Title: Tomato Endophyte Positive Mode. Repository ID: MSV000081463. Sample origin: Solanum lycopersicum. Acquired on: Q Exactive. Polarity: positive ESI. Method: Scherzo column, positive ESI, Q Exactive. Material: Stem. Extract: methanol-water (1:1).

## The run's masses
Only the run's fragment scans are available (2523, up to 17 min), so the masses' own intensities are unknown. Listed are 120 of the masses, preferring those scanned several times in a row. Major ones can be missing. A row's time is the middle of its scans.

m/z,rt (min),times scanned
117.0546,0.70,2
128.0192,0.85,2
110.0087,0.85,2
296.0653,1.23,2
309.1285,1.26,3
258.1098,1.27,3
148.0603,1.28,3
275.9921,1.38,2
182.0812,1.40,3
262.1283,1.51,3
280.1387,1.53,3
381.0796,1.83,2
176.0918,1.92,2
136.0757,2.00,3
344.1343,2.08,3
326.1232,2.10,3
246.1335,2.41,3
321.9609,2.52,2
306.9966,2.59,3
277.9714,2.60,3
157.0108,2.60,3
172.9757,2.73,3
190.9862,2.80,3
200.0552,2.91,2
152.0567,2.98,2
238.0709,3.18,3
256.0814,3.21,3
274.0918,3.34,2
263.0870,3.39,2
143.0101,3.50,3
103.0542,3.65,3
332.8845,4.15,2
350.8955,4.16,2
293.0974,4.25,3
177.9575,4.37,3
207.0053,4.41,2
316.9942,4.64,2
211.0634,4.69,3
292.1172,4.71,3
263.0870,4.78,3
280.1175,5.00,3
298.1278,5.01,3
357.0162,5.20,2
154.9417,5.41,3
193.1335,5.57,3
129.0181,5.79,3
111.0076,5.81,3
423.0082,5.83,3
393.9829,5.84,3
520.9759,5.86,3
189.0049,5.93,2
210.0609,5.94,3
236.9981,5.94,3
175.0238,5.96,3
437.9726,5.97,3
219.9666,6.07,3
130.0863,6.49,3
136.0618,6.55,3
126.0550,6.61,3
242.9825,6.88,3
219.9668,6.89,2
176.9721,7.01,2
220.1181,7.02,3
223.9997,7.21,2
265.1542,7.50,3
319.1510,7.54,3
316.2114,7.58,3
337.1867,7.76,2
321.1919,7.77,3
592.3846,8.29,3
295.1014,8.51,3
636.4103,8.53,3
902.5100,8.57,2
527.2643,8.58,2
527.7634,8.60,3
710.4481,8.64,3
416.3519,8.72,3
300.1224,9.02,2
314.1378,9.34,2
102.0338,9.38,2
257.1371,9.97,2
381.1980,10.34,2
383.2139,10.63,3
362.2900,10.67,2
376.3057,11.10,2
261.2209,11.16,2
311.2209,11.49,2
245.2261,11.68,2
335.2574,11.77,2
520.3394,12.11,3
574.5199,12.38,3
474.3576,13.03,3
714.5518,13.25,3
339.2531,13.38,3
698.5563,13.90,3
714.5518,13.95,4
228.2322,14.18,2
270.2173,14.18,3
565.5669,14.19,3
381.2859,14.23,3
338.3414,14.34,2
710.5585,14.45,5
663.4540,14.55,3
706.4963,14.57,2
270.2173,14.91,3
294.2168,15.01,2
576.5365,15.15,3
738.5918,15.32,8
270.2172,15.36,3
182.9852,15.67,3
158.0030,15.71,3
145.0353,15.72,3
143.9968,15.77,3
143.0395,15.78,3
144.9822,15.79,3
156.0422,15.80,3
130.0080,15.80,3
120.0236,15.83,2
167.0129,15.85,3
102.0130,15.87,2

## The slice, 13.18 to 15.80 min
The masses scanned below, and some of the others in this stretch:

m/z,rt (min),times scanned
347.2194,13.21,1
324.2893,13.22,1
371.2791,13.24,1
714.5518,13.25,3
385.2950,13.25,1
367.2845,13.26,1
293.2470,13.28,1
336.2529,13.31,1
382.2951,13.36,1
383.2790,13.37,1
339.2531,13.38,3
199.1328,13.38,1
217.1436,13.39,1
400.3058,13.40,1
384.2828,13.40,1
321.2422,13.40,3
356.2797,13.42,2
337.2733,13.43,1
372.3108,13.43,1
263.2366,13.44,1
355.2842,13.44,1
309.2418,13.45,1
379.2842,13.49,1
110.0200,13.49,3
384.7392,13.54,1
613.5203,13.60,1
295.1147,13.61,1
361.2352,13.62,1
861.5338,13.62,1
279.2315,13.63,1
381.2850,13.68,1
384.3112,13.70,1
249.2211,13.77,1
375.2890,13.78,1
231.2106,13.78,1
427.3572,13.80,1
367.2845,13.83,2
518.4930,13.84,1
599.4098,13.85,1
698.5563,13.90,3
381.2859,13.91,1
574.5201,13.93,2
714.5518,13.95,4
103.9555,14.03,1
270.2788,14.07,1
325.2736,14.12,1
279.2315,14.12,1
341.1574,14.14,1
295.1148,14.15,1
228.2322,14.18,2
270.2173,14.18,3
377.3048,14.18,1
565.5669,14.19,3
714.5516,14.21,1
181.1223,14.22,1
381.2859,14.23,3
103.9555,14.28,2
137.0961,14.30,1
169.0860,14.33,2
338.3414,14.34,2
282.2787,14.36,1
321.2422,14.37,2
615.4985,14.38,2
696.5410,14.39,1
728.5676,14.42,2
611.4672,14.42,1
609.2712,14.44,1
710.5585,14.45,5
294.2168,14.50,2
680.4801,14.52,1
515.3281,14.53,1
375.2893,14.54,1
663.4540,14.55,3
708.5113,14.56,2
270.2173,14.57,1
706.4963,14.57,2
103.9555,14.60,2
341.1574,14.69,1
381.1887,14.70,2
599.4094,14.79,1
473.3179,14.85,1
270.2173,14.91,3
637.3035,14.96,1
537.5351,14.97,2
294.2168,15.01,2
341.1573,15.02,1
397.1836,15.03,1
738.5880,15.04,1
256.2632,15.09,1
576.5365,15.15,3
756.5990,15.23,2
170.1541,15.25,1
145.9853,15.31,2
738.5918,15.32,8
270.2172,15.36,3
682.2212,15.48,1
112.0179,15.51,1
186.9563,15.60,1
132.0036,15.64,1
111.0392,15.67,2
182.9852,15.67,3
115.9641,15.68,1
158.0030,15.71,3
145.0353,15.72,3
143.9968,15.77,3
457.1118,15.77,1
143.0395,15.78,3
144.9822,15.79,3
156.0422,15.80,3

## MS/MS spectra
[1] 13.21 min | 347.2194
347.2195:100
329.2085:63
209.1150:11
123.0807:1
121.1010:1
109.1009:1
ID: Tentative composition C19H32NaO4+. Estimated probability 0.69.
Assigned peaks:
  347.2195 precursor
  329.2085 C19H30NaO3+ (H2O lost)
  209.1150 C10H18NaO3+

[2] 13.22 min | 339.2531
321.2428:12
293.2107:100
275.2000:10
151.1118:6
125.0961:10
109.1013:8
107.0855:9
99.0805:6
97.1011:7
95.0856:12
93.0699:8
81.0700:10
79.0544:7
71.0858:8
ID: Tentatively the lipid FA 18:3;O2 ethyl ester (C20H34O4, [M+H]+). Estimated probability 0.50.
Assigned peaks:
  321.2428 C20H33O3+ (H2O lost)
  293.2107 C18H29O3+ (C2H6O lost)
  275.2000 C18H27O2+
  151.1118 C10H15O+
  125.0961 C8H13O+
  109.1013 C8H13+
  107.0855 C8H11+
  99.0805 C6H11O+
  97.1011 C7H13+
  95.0856 C7H11+
  93.0699 C7H9+
  81.0700 C6H9+
  79.0544 C6H7+
  71.0858 C5H11+

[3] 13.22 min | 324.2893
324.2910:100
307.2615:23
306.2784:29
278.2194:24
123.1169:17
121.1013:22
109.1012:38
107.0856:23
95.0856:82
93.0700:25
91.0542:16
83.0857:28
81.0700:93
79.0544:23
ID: Likely formula C20H37NO2 ([M+H]+, ion C20H38NO2+). Estimated probability 0.96.
Assigned peaks:
  324.2910 precursor
  306.2784 C20H36NO+ (H2O lost)
  123.1169 C9H15+
  121.1013 C9H13+
  109.1012 C8H13+
  107.0856 C8H11+
  95.0856 C7H11+
  93.0700 C7H9+
  91.0542 C7H7+
  83.0857 C6H11+
  81.0700 C6H9+
  79.0544 C6H7+

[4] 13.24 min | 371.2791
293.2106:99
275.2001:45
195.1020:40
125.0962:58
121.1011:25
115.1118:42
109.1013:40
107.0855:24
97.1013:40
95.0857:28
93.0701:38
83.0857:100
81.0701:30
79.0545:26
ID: Likely formula C21H38O5 ([M+H]+, ion C21H39O5+). Estimated probability 0.88.
Assigned peaks:
  293.2106 C18H29O3+
  275.2001 C18H27O2+
  195.1020 C11H15O3+
  125.0962 C8H13O+
  121.1011 C9H13+
  115.1118 C7H15O+
  109.1013 C8H13+
  107.0855 C8H11+
  97.1013 C7H13+
  95.0857 C7H11+
  93.0701 C7H9+
  83.0857 C6H11+
  81.0701 C6H9+
  79.0545 C6H7+

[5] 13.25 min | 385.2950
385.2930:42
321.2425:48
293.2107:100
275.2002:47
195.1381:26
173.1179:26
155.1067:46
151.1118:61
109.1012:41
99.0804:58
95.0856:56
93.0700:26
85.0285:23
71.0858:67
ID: Tentative composition C22H41O5+. Estimated probability 0.54.
Assigned peaks:
  385.2930 precursor
  321.2425 C20H33O3+
  195.1381 C12H19O2+
  173.1179 C9H17O3+
  155.1067 C9H15O2+
  151.1118 C10H15O+
  109.1012 C8H13+
  99.0804 C6H11O+
  95.0856 C7H11+
  93.0700 C7H9+
  85.0285 C4H5O2+
  71.0858 C5H11+

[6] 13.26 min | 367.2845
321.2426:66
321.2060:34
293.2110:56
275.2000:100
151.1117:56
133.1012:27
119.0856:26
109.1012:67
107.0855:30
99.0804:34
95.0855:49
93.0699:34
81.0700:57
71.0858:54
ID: Tentative composition C22H39O4+. Estimated probability 0.50.
Assigned peaks:
  321.2426 C20H33O3+ (C2H6O lost)
  293.2110 C18H29O3+ (C4H10O lost)
  151.1117 C10H15O+
  133.1012 C10H13+
  119.0856 C9H11+
  109.1012 C8H13+
  107.0855 C8H11+
  99.0804 C6H11O+
  95.0855 C7H11+
  93.0699 C7H9+
  81.0700 C6H9+
  71.0858 C5H11+

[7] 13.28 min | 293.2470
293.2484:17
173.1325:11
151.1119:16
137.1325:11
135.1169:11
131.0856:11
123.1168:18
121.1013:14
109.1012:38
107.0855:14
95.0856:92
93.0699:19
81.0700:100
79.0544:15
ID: Likely formula C19H32O2 ([M+H]+, ion C19H33O2+). Estimated probability 0.93. Likely class: Fatty Acyls.
Assigned peaks:
  293.2484 precursor
  151.1119 C10H15O+
  137.1325 C10H17+
  135.1169 C10H15+
  131.0856 C10H11+
  123.1168 C9H15+
  121.1013 C9H13+
  109.1012 C8H13+
  107.0855 C8H11+
  95.0856 C7H11+
  93.0699 C7H9+
  81.0700 C6H9+
  79.0544 C6H7+

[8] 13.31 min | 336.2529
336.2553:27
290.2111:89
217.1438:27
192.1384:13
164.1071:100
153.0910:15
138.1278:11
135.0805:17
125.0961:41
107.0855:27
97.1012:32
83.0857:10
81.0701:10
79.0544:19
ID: Composition C20H34NO3+; not identified further. Estimated probability 0.98.
Assigned peaks:
  336.2553 precursor
  290.2111 C18H28NO2+ (C2H6O lost)
  192.1384 C12H18NO+
  164.1071 C10H14NO+
  153.0910 C9H13O2+
  138.1278 C9H16N+
  135.0805 C9H11O+
  125.0961 C8H13O+
  107.0855 C8H11+
  97.1012 C7H13+
  83.0857 C6H11+
  81.0701 C6H9+
  79.0544 C6H7+

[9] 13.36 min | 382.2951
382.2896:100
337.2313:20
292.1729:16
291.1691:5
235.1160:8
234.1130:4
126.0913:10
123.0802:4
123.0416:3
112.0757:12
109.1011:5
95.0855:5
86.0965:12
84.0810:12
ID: Low-mass fragments fit 126.0913 C7H12NO+, 112.0757 C6H10NO+, 109.1011 C8H13+, 95.0855 C7H11+, 86.0965 C5H12N+, 84.0810 C5H10N+.

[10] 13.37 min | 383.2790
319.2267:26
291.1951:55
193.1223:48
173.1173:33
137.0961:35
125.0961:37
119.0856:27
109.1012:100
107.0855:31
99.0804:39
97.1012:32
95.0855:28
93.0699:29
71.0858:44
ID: Composition C22H39O5+; not identified further. Estimated probability 0.99. Likely class: Fatty Acyls.
Assigned peaks:
  319.2267 C20H31O3+
  193.1223 C12H17O2+
  173.1173 C9H17O3+
  137.0961 C9H13O+
  125.0961 C8H13O+
  119.0856 C9H11+
  109.1012 C8H13+
  107.0855 C8H11+
  99.0804 C6H11O+
  97.1012 C7H13+
  95.0855 C7H11+
  93.0699 C7H9+
  71.0858 C5H11+

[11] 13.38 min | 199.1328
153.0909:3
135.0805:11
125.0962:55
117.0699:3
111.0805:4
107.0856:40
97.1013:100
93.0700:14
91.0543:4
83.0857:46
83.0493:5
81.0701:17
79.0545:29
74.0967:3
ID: Composition C11H19O3+; not identified further. Estimated probability 1.00.
Assigned peaks:
  135.0805 C9H11O+
  125.0962 C8H13O+ (C3H6O2 lost)
  107.0856 C8H11+ (C3H8O3 lost)
  97.1013 C7H13+
  93.0700 C7H9+
  83.0857 C6H11+
  83.0493 C5H7O+
  81.0701 C6H9+
  79.0545 C6H7+
Candidates for C11H20O4 [M+H-H2O]+, with the chance of each:
  azelaic acid monoethyl ester, CCOC(=O)CCCCCCCC(=O)O, p=16%
  none of these, p=84%

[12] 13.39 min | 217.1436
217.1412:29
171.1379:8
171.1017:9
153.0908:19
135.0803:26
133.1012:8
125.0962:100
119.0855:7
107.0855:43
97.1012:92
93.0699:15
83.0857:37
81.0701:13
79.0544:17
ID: Composition C11H21O4+; not identified further. Estimated probability 1.00. Likely class: Fatty Acyls.
Assigned peaks:
  217.1412 precursor
  171.1379 C10H19O2+ (CH2O2 lost)
  171.1017 C9H15O3+ (C2H6O lost)
  153.0908 C9H13O2+
  135.0803 C9H11O+
  133.1012 C10H13+
  125.0962 C8H13O+ (C3H8O3 lost)
  119.0855 C9H11+
  107.0855 C8H11+
  97.1012 C7H13+
  93.0699 C7H9+
  83.0857 C6H11+
  81.0701 C6H9+
  79.0544 C6H7+

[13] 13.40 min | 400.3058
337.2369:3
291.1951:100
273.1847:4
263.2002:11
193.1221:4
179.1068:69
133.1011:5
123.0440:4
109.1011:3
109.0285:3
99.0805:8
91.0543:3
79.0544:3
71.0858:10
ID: Composition C22H42NO5+; not identified further. Another ion of the same compound would help confirm this. Much of the strong signal is not assigned to this ion.

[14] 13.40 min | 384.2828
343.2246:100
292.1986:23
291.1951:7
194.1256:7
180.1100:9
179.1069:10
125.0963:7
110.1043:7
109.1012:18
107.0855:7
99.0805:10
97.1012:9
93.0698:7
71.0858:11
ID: Composition C22H39O5+; not identified further. The selected precursor is its M+1 isotope peak.

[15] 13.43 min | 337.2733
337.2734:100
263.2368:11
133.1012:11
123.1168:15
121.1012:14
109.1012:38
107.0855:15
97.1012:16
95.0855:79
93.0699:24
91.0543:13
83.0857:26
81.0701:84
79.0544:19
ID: Composition C21H37O3+; not identified further. Estimated probability 1.00.
Assigned peaks:
  337.2734 precursor
  263.2368 C18H31O+ (C3H6O2 lost)
  133.1012 C10H13+
  123.1168 C9H15+
  121.1012 C9H13+
  109.1012 C8H13+
  107.0855 C8H11+
  97.1012 C7H13+
  95.0855 C7H11+
  93.0699 C7H9+
  91.0543 C7H7+
  83.0857 C6H11+
  81.0701 C6H9+
  79.0544 C6H7+

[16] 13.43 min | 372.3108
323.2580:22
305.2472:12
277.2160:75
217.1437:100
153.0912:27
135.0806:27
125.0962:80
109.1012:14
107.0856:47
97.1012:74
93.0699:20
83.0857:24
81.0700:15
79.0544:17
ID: Likely formula C21H38O4 ([M+NH4]+, ion C21H42NO4+). Estimated probability 0.79. Likely class: Fatty Acyls.
Assigned peaks:
  323.2580 C20H35O3+
  305.2472 C20H33O2+
  277.2160 C18H29O2+
  217.1437 C11H21O4+
  153.0912 C9H13O2+
  135.0806 C9H11O+
  125.0962 C8H13O+
  109.1012 C8H13+
  107.0856 C8H11+
  97.1012 C7H13+
  93.0699 C7H9+
  83.0857 C6H11+
  81.0700 C6H9+
  79.0544 C6H7+

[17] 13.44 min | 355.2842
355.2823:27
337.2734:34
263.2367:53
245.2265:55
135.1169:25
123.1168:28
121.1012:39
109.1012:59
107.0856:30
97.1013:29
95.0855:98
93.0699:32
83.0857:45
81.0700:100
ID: Comes out with scan 16, and the two masses fit one molecule, C21H38O4, as [M+NH4]+ there and [M+H]+ here. The ion is then C21H39O4+.
Assigned peaks:
  355.2823 precursor
  337.2734 C21H37O3+ (H2O lost)
  263.2367 C18H31O+ (C3H8O3 lost)
  245.2265 C18H29+
  135.1169 C10H15+
  123.1168 C9H15+
  121.1012 C9H13+
  109.1012 C8H13+
  107.0856 C8H11+
  97.1013 C7H13+
  95.0855 C7H11+
  93.0699 C7H9+
  83.0857 C6H11+
  81.0700 C6H9+

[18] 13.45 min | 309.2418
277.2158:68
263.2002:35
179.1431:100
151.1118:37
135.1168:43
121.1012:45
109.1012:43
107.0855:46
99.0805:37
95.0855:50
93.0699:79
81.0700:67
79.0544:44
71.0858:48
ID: Probably FA 18:3;O methyl ester, C19H32O3, as [M+H]+. Estimated probability 0.73.
Assigned peaks:
  277.2158 C18H29O2+ (CH4O lost)
  263.2002 C17H27O2+ (C2H6O lost)
  179.1431 C12H19O+
  151.1118 C10H15O+
  135.1168 C10H15+
  121.1012 C9H13+
  109.1012 C8H13+
  107.0855 C8H11+
  99.0805 C6H11O+
  95.0855 C7H11+
  93.0699 C7H9+
  81.0700 C6H9+
  79.0544 C6H7+
  71.0858 C5H11+

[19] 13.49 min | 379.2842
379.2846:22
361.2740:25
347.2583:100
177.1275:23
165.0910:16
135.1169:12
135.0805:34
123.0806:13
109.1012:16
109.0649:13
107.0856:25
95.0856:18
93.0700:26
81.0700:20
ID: Composition C23H39O4+; not identified further. Estimated probability 0.99.
Assigned peaks:
  379.2846 precursor
  361.2740 C23H37O3+ (H2O lost)
  347.2583 C22H35O3+ (CH4O lost)
  177.1275 C12H17O+
  165.0910 C10H13O2+
  135.1169 C10H15+
  135.0805 C9H11O+
  123.0806 C8H11O+
  109.1012 C8H13+
  109.0649 C7H9O+
  107.0856 C8H11+
  95.0856 C7H11+
  93.0700 C7H9+
  81.0700 C6H9+

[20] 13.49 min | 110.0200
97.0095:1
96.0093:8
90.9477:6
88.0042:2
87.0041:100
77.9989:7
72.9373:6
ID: Likely inorganic or metal-containing ion. Estimated probability 0.92.

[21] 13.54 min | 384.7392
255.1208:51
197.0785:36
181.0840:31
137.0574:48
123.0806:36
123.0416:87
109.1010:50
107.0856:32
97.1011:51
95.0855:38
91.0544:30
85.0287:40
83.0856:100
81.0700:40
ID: Low-mass fragments fit 123.0806 C8H11O+, 109.1010 C8H13+, 107.0856 C8H11+, 97.1011 C7H13+, 95.0855 C7H11+, 91.0544 C7H7+, 85.0287 C4H5O2+, 83.0856 C6H11+, 81.0700 C6H9+.

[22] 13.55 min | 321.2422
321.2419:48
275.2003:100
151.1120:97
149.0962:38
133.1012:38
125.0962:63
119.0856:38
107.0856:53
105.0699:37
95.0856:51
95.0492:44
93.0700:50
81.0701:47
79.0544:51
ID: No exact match. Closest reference: FA 18:2;O3 ([M+H-2H2O]+ 293.2111), shifted by +28.0313 (+C2H4). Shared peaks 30, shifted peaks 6. Ion formula C20H33O3+. Most simply C2H4 more (chain two carbons longer, or two methyls), position undetermined. The link is tentative.
Assigned peaks:
  321.2419 precursor
  275.2003 C18H27O2+ (C2H6O lost)
  151.1120 C10H15O+
  149.0962 C10H13O+
  133.1012 C10H13+
  125.0962 C8H13O+
  119.0856 C9H11+
  107.0856 C8H11+
  105.0699 C8H9+
  95.0856 C7H11+
  95.0492 C6H7O+
  93.0700 C7H9+
  81.0701 C6H9+
  79.0544 C6H7+

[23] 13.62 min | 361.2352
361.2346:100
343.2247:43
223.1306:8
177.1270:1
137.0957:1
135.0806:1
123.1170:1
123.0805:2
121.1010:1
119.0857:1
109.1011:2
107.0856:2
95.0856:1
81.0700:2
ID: Likely formula C20H34O4 ([M+Na]+, ion C20H34NaO4+). Estimated probability 0.95.
Assigned peaks:
  361.2346 precursor
  343.2247 C20H32NaO3+ (H2O lost)
  223.1306 C11H20NaO3+
  109.1011 C8H13+
  107.0856 C8H11+
  81.0700 C6H9+

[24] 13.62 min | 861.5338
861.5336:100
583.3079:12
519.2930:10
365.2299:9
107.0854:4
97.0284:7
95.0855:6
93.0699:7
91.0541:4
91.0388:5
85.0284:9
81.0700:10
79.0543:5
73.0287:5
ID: Likely formula C46H78O13 ([M+Na]+, ion C46H78NaO13+). Estimated probability 0.93.
Assigned peaks:
  861.5336 precursor
  583.3079 C28H48NaO11+
  365.2299 C19H34NaO5+
  107.0854 C8H11+
  97.0284 C5H5O2+
  95.0855 C7H11+
  93.0699 C7H9+
  91.0541 C7H7+
  91.0388 C3H7O3+
  85.0284 C4H5O2+
  81.0700 C6H9+
  79.0543 C6H7+
  73.0287 C3H5O2+

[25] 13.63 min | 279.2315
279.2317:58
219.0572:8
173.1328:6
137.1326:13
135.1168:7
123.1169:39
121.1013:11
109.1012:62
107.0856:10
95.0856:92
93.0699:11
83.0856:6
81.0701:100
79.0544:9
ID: [M+H]+ of FA 18:3, C18H30O2; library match, given at the level the spectrum supports.
Assigned peaks:
  279.2317 precursor
  137.1326 C10H17+
  135.1168 C10H15+
  123.1169 C9H15+
  121.1013 C9H13+
  109.1012 C8H13+
  107.0856 C8H11+
  95.0856 C7H11+
  93.0699 C7H9+
  83.0856 C6H11+
  81.0701 C6H9+
  79.0544 C6H7+

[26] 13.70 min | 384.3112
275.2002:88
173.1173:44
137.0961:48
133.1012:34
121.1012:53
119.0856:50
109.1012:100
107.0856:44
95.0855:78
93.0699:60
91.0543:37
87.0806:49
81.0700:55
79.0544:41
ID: Composition C22H42NO4+; not identified further. Another ion of the same compound would help confirm this. Estimated probability 0.92.
Assigned peaks:
  173.1173 C9H17O3+
  137.0961 C9H13O+
  133.1012 C10H13+
  121.1012 C9H13+
  119.0856 C9H11+
  109.1012 C8H13+
  107.0856 C8H11+
  95.0855 C7H11+
  93.0699 C7H9+
  91.0543 C7H7+
  87.0806 C5H11O+
  81.0700 C6H9+
  79.0544 C6H7+

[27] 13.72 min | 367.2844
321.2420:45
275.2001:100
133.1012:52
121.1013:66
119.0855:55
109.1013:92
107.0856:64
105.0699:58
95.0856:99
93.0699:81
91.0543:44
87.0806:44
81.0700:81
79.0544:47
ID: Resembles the [M+H-H2O]+ spectrum of FA 18:2;O3 (m/z 311.2217); the precursor differs by +C4H8. (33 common, 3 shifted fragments) Ion formula C22H39O4+. Probably C4H8 more (longer chain); the site is not known. The link is tentative.
Assigned peaks:
  133.1012 C10H13+
  121.1013 C9H13+
  119.0855 C9H11+
  109.1013 C8H13+
  107.0856 C8H11+
  105.0699 C8H9+
  95.0856 C7H11+
  93.0699 C7H9+
  91.0543 C7H7+
  81.0700 C6H9+
  79.0544 C6H7+

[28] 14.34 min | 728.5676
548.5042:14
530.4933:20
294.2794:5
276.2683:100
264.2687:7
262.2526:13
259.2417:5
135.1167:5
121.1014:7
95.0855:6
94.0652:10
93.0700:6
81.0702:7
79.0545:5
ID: [M+H]+ of HexCer 35:2;O3, C41H77NO9. Estimated probability 0.92.
Assigned peaks:
  548.5042 C35H66NO3+
  530.4933 C35H64NO2+
  294.2794 C19H36NO+
  276.2683 C19H34N+
  264.2687 C18H34N+
  262.2526 C18H32N+
  259.2417 C19H31+
  135.1167 C10H15+
  121.1014 C9H13+
  95.0855 C7H11+
  94.0652 C6H8N+
  93.0700 C7H9+
  81.0702 C6H9+
  79.0545 C6H7+

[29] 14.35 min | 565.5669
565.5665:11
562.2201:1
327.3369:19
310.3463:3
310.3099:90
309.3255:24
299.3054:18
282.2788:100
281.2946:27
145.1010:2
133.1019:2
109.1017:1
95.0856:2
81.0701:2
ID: [M+H]+ of C36H72N2O2; probably N-[2-(hexadecanoylamino)ethyl]octadecanamide, CCCCCCCCCCCCCCCCCC(=O)NCCNC(=O)CCCCCCCCCCCCCCC or a near isomer. Estimated probability 0.73. Likely class: Fatty Acyls.
Assigned peaks:
  565.5665 precursor
  327.3369 C20H43N2O+
  310.3099 C20H40NO+
  309.3255 C20H41N2+
  299.3054 C18H39N2O+
  282.2788 C18H36NO+
  281.2946 C18H37N2+

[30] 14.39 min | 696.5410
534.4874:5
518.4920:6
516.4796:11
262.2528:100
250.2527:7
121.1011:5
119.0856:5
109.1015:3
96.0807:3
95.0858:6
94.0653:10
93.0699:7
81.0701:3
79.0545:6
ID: Tentatively the lipid HexCer 34:3;O2 (C40H73NO8, [M+H]+). Estimated probability 0.56.
Assigned peaks:
  534.4874 C34H64NO3+
  518.4920 C34H64NO2+
  516.4796 C34H62NO2+
  262.2528 C18H32N+
  250.2527 C17H32N+
  121.1011 C9H13+
  119.0856 C9H11+
  95.0858 C7H11+
  94.0653 C6H8N+
  93.0699 C7H9+
  79.0545 C6H7+

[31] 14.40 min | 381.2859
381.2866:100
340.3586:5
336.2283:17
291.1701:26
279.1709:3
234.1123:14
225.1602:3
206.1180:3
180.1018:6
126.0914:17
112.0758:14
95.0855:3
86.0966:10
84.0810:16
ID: Tentative composition C20H37N4O3+. This scan alone may not settle the call. Estimated probability 0.76.
Assigned peaks:
  381.2866 precursor
  336.2283 C18H30N3O3+ (C2H7N lost)
  279.1709 C15H23N2O3+
  225.1602 C12H21N2O2+
  206.1180 C12H16NO2+
  180.1018 C10H14NO2+
  126.0914 C7H12NO+
  112.0758 C6H10NO+
  95.0855 C7H11+
  86.0966 C5H12N+
  84.0810 C5H10N+

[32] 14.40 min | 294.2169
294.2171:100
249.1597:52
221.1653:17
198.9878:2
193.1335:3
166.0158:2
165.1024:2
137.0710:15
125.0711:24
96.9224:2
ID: Tentative formulas, best first: C16H28N3O2+ 0.74. Under C16H28N3O2+: assigned product ions: 249.1597 C14H21N2O2+, 221.1653 C13H21N2O+, 193.1335 C11H17N2O+, 137.0710 C7H9N2O+, 125.0711 C6H9N2O+. Neutral losses: C2H7N to 249.1597.

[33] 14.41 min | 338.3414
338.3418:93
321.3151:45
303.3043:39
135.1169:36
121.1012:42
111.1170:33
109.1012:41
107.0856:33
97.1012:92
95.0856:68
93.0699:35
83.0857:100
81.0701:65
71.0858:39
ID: Likely formula C22H43NO ([M+H]+, ion C22H44NO+). Estimated probability 0.97.
Assigned peaks:
  338.3418 precursor
  321.3151 C22H41O+ (NH3 lost)
  303.3043 C22H39+ (H2O + NH3 lost)
  135.1169 C10H15+
  121.1012 C9H13+
  111.1170 C8H15+
  109.1012 C8H13+
  107.0856 C8H11+
  97.1012 C7H13+
  95.0856 C7H11+
  93.0699 C7H9+
  83.0857 C6H11+
  81.0701 C6H9+
  71.0858 C5H11+

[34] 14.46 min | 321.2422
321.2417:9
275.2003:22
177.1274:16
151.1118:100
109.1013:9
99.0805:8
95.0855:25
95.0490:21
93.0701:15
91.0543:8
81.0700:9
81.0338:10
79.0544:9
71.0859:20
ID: Likely formula C20H32O3 ([M+H]+, ion C20H33O3+). Estimated probability 0.77.
Assigned peaks:
  321.2417 precursor
  275.2003 C18H27O2+ (C2H6O lost)
  177.1274 C12H17O+
  151.1118 C10H15O+
  109.1013 C8H13+
  99.0805 C6H11O+
  95.0855 C7H11+
  95.0490 C6H7O+
  93.0701 C7H9+
  91.0543 C7H7+
  81.0700 C6H9+
  81.0338 C5H5O+
  79.0544 C6H7+
  71.0859 C5H11+

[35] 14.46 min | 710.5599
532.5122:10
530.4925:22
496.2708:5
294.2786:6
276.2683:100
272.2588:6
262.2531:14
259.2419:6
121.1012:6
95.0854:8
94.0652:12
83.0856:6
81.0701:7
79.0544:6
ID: Elutes with scan 28, and together they fit one molecule, C41H77NO9, as [M+H]+ there and [M+H-H2O]+ here. That would make the ion C41H76NO8+.
Assigned peaks:
  530.4925 C35H64NO2+
  294.2786 C19H36NO+
  276.2683 C19H34N+
  272.2588 C16H34NO2+
  262.2531 C18H32N+
  259.2419 C19H31+
  121.1012 C9H13+
  95.0854 C7H11+
  94.0652 C6H8N+
  83.0856 C6H11+
  81.0701 C6H9+
  79.0544 C6H7+

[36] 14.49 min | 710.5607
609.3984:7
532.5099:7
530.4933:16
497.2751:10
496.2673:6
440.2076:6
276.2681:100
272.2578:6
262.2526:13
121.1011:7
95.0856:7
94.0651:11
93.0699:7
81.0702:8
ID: Comes out with scan 28, and the two masses fit one molecule, C41H77NO9, as [M+H]+ there and [M+H-H2O]+ here. Going by this scan only: Tentative formulas, best first: C38H82NO6P2+ 0.17. Low-mass fragments fit 121.1011 C9H13+, 95.0856 C7H11+, 94.0651 C6H8N+, 93.0699 C7H9+, 81.0702 C6H9+.

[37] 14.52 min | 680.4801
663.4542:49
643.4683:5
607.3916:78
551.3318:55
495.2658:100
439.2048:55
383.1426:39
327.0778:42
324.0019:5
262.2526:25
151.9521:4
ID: Composition C42H67NO4P+; not identified further. Estimated probability 0.94. Likely class: Organic phosphoric acids and derivatives.
Assigned peaks:
  663.4542 C42H64O4P+ (NH3 lost)
  607.3916 C38H56O4P+ (C4H11N lost)
  495.2658 C30H40O4P+
  439.2048 C26H32O4P+
  383.1426 C22H24O4P+
  327.0778 C18H16O4P+
  262.2526 C18H32N+

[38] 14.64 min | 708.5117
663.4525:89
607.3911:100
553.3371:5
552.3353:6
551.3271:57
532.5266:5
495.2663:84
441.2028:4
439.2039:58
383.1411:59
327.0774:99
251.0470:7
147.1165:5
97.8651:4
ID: Tentative formulas, best first: C44H71NO4P+ 0.10. Neutral losses: C2H7N to 663.4525. Low-mass fragments fit 147.1165 C11H15+.

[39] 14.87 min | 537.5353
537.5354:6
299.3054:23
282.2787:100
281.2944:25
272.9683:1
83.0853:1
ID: [M+H]+ of C34H68N2O2; probably N-[2-(hexadecanoylamino)ethyl]hexadecanamide, CCCCCCCCCCCCCCCC(=O)NCCNC(=O)CCCCCCCCCCCCCCC or a near isomer. Estimated probability 0.73. Likely class: Fatty Acyls.
Assigned peaks:
  537.5354 precursor
  299.3054 C18H39N2O+
  282.2787 C18H36NO+
  281.2944 C18H37N2+

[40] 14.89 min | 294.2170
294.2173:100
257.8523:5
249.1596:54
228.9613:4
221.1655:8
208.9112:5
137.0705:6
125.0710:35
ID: Tentative formulas, best first: C16H28N3O2+ 0.70. Under C16H28N3O2+: assigned ions: 249.1596 C14H21N2O2+, 221.1655 C13H21N2O+, 137.0705 C7H9N2O+, 125.0710 C6H9N2O+. Neutral losses: C2H7N to 249.1596.

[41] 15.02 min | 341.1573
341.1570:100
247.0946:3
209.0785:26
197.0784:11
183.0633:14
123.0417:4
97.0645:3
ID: Tentative composition C15H26NaO7+. Estimated probability 0.60.
Assigned peaks:
  341.1570 precursor
  209.0785 C9H14NaO4+
  197.0784 C8H14NaO4+
  183.0633 C7H12NaO4+
  123.0417 C5H8NaO2+
  97.0645 C6H9O+

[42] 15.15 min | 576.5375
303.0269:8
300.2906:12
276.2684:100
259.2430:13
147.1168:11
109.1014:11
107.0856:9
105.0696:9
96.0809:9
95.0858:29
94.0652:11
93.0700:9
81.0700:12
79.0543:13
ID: Likely formula C37H69NO3 ([M+H]+, ion C37H70NO3+). Estimated probability 0.80.
Assigned peaks:
  300.2906 C18H38NO2+
  276.2684 C19H34N+
  259.2430 C19H31+
  147.1168 C11H15+
  109.1014 C8H13+
  107.0856 C8H11+
  105.0696 C8H9+
  96.0809 C6H10N+
  95.0858 C7H11+
  94.0652 C6H8N+
  93.0700 C7H9+
  81.0700 C6H9+
  79.0543 C6H7+

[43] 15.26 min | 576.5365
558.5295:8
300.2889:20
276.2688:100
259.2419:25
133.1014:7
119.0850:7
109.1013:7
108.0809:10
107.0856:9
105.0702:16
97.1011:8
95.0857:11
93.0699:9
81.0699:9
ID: Likely formula C37H69NO3 ([M+H]+, ion C37H70NO3+). Estimated probability 0.82.
Assigned peaks:
  300.2889 C18H38NO2+
  276.2688 C19H34N+
  259.2419 C19H31+
  133.1014 C10H13+
  119.0850 C9H11+
  109.1013 C8H13+
  108.0809 C7H10N+
  107.0856 C8H11+
  105.0702 C8H9+
  97.1011 C7H13+
  95.0857 C7H11+
  93.0699 C7H9+
  81.0699 C6H9+

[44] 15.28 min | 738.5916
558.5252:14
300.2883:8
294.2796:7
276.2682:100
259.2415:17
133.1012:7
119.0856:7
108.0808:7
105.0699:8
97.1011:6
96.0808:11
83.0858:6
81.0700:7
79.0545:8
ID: Likely formula C43H79NO8 ([M+H]+, ion C43H80NO8+). This scan alone may not settle the call. Estimated probability 0.72.
Assigned peaks:
  558.5252 C37H68NO2+
  300.2883 C18H38NO2+
  294.2796 C19H36NO+
  276.2682 C19H34N+
  259.2415 C19H31+
  133.1012 C10H13+
  119.0856 C9H11+
  108.0808 C7H10N+
  105.0699 C8H9+
  97.1011 C7H13+
  96.0808 C6H10N+
  83.0858 C6H11+
  81.0700 C6H9+
  79.0545 C6H7+

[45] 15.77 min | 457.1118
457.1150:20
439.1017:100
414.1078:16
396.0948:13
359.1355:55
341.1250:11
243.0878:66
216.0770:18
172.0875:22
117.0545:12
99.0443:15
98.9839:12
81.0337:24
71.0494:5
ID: Putatively flavin mononucleotide (C17H21N4O9P, [M+H]+): Cc1cc2nc3c(=O)[nH]c(=O)nc-3n(CC(O)C(O)C(O)COP(=O)(O)O)c2cc1C. Class: Flavin nucleotides.
Assigned peaks:
  457.1150 precursor
  439.1017 C17H20N4O8P+ (H2O lost)
  414.1078 C16H21N3O8P+ (HNCO lost)
  396.0948 C16H19N3O7P+ (CH3NO2 lost)
  359.1355 C17H19N4O5+ (H3PO4 lost)
  341.1250 C15H22N2O5P+
  243.0878 C12H11N4O2+
  216.0770 C11H10N3O2+
  172.0875 C10H10N3+
  117.0545 C5H9O3+
  99.0443 C5H7O2+
  98.9839 H4O4P+
  81.0337 C5H5O+
  71.0494 C4H7O+

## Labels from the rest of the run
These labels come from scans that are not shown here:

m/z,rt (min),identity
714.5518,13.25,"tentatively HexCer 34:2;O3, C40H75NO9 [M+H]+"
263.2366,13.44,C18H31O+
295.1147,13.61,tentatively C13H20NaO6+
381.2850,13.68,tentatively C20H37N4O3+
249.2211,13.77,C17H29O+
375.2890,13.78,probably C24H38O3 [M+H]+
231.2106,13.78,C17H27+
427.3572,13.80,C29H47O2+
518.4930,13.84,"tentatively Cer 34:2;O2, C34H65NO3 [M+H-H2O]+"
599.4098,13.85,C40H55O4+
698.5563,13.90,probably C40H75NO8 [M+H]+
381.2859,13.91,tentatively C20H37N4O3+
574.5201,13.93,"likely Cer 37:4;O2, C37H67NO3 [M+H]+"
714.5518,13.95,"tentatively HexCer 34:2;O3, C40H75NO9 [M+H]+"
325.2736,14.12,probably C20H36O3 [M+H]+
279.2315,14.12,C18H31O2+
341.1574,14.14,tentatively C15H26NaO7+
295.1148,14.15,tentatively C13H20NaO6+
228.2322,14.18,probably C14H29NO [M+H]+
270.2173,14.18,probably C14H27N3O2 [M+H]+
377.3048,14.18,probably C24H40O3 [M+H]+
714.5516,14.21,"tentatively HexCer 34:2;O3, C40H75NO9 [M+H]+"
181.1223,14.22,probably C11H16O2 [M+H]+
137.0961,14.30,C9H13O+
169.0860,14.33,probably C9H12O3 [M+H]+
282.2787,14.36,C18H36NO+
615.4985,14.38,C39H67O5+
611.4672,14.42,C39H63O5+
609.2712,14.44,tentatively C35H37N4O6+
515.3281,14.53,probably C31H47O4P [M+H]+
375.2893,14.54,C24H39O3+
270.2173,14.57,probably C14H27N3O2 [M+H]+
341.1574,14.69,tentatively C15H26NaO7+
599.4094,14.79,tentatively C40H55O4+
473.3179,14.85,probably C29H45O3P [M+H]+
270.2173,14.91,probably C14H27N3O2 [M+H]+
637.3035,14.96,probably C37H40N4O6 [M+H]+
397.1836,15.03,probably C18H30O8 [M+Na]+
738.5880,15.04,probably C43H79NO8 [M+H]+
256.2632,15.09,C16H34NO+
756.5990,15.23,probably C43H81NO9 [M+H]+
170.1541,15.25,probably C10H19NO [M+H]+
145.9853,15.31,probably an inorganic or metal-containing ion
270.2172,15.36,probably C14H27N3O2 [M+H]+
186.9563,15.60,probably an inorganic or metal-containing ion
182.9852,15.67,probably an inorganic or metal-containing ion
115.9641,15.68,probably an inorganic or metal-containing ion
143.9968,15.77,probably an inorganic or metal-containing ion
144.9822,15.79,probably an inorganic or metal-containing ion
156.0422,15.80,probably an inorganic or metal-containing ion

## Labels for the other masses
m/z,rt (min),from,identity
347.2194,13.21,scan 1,tentatively C19H32NaO4+
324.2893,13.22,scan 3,probably C20H37NO2 [M+H]+
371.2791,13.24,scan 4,probably C21H38O5 [M+H]+
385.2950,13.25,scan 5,tentatively C22H41O5+
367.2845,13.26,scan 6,tentatively C22H39O4+
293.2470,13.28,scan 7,probably C19H32O2 [M+H]+
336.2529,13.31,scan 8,C20H34NO3+
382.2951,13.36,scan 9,no label
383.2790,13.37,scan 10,C22H39O5+
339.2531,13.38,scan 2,"tentatively FA 18:3;O2 ethyl ester, C20H34O4 [M+H]+"
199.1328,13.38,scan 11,C11H19O3+
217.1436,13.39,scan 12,C11H21O4+
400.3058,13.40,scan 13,probably C22H42NO5+ (the spectrum may be mixed)
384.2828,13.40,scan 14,perhaps an isotope peak of C22H39O5+
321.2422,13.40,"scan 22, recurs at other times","C20H33O3+ (perhaps background, or a peak's tail)"
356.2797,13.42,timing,probably [M+NH4]+ of the molecule that gives 339.2531 (tentatively FA 18:3;O2 ethyl ester)
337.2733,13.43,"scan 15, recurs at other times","C21H37O3+ (perhaps background, or a peak's tail)"
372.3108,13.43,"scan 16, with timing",probably [M+NH4]+ of the molecule that gives 355.2842 (C21H38O4)
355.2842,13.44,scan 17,probably C21H38O4 [M+H]+
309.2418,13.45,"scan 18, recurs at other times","likely FA 18:3;O methyl ester, C19H32O3 [M+H]+ (perhaps background, or a peak's tail)"
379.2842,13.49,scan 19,C23H39O4+
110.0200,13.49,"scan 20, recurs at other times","probably an inorganic or metal-containing ion (perhaps background, or a peak's tail)"
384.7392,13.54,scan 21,no label
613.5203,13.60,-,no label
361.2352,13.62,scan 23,probably C20H34O4 [M+Na]+
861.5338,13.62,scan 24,probably C46H78O13 [M+Na]+
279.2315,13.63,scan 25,"putatively FA 18:3, C18H30O2 [M+H]+"
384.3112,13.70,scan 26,probably C22H42NO4+
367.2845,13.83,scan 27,C22H39O4+
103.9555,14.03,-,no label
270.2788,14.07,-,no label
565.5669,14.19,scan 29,"likely N-[2-(hexadecanoylamino)ethyl]octadecanamide or an isomer, C36H72N2O2 [M+H]+, usually a lab contaminant"
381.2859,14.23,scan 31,tentatively C20H37N4O3+
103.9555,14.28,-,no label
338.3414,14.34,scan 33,probably C22H43NO [M+H]+
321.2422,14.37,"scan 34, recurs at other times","probably C20H32O3 [M+H]+ (perhaps background, or a peak's tail)"
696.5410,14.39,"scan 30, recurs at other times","tentatively HexCer 34:3;O2, C40H73NO8 [M+H]+ (perhaps background, or a peak's tail)"
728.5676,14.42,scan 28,"HexCer 35:2;O3, C41H77NO9 [M+H]+"
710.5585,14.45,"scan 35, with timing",probably [M+H-H2O]+ of the molecule that gives 728.5676 (HexCer 35:2;O3)
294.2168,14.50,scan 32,no label
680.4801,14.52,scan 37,C42H67NO4P+
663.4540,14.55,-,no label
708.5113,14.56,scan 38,no label
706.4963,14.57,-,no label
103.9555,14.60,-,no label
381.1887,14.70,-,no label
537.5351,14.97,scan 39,"likely N-[2-(hexadecanoylamino)ethyl]hexadecanamide or an isomer, C34H68N2O2 [M+H]+, usually a lab contaminant"
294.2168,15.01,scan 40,no label
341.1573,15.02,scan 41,tentatively C15H26NaO7+
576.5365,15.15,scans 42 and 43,probably C37H69NO3 [M+H]+
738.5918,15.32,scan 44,probably C43H79NO8 [M+H]+
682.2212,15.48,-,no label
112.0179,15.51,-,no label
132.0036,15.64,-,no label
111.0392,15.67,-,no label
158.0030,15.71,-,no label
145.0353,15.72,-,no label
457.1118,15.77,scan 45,"putatively flavin mononucleotide, C17H21N4O9P [M+H]+"
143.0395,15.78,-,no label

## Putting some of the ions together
- At 13.38 min, 2 masses probably come from one molecule, tentatively FA 18:3;O2 ethyl ester (C20H34O4): 339.2531 [M+H]+ and 356.2797 [M+NH4]+.
- At 13.44 min, 2 masses probably come from one molecule, C21H38O4: 355.2842 [M+H]+ and 372.3108 [M+NH4]+.
- At 14.42 min, 2 masses probably come from one molecule, HexCer 35:2;O3 (C41H77NO9): 728.5676 [M+H]+ and 710.5585 [M+H-H2O]+.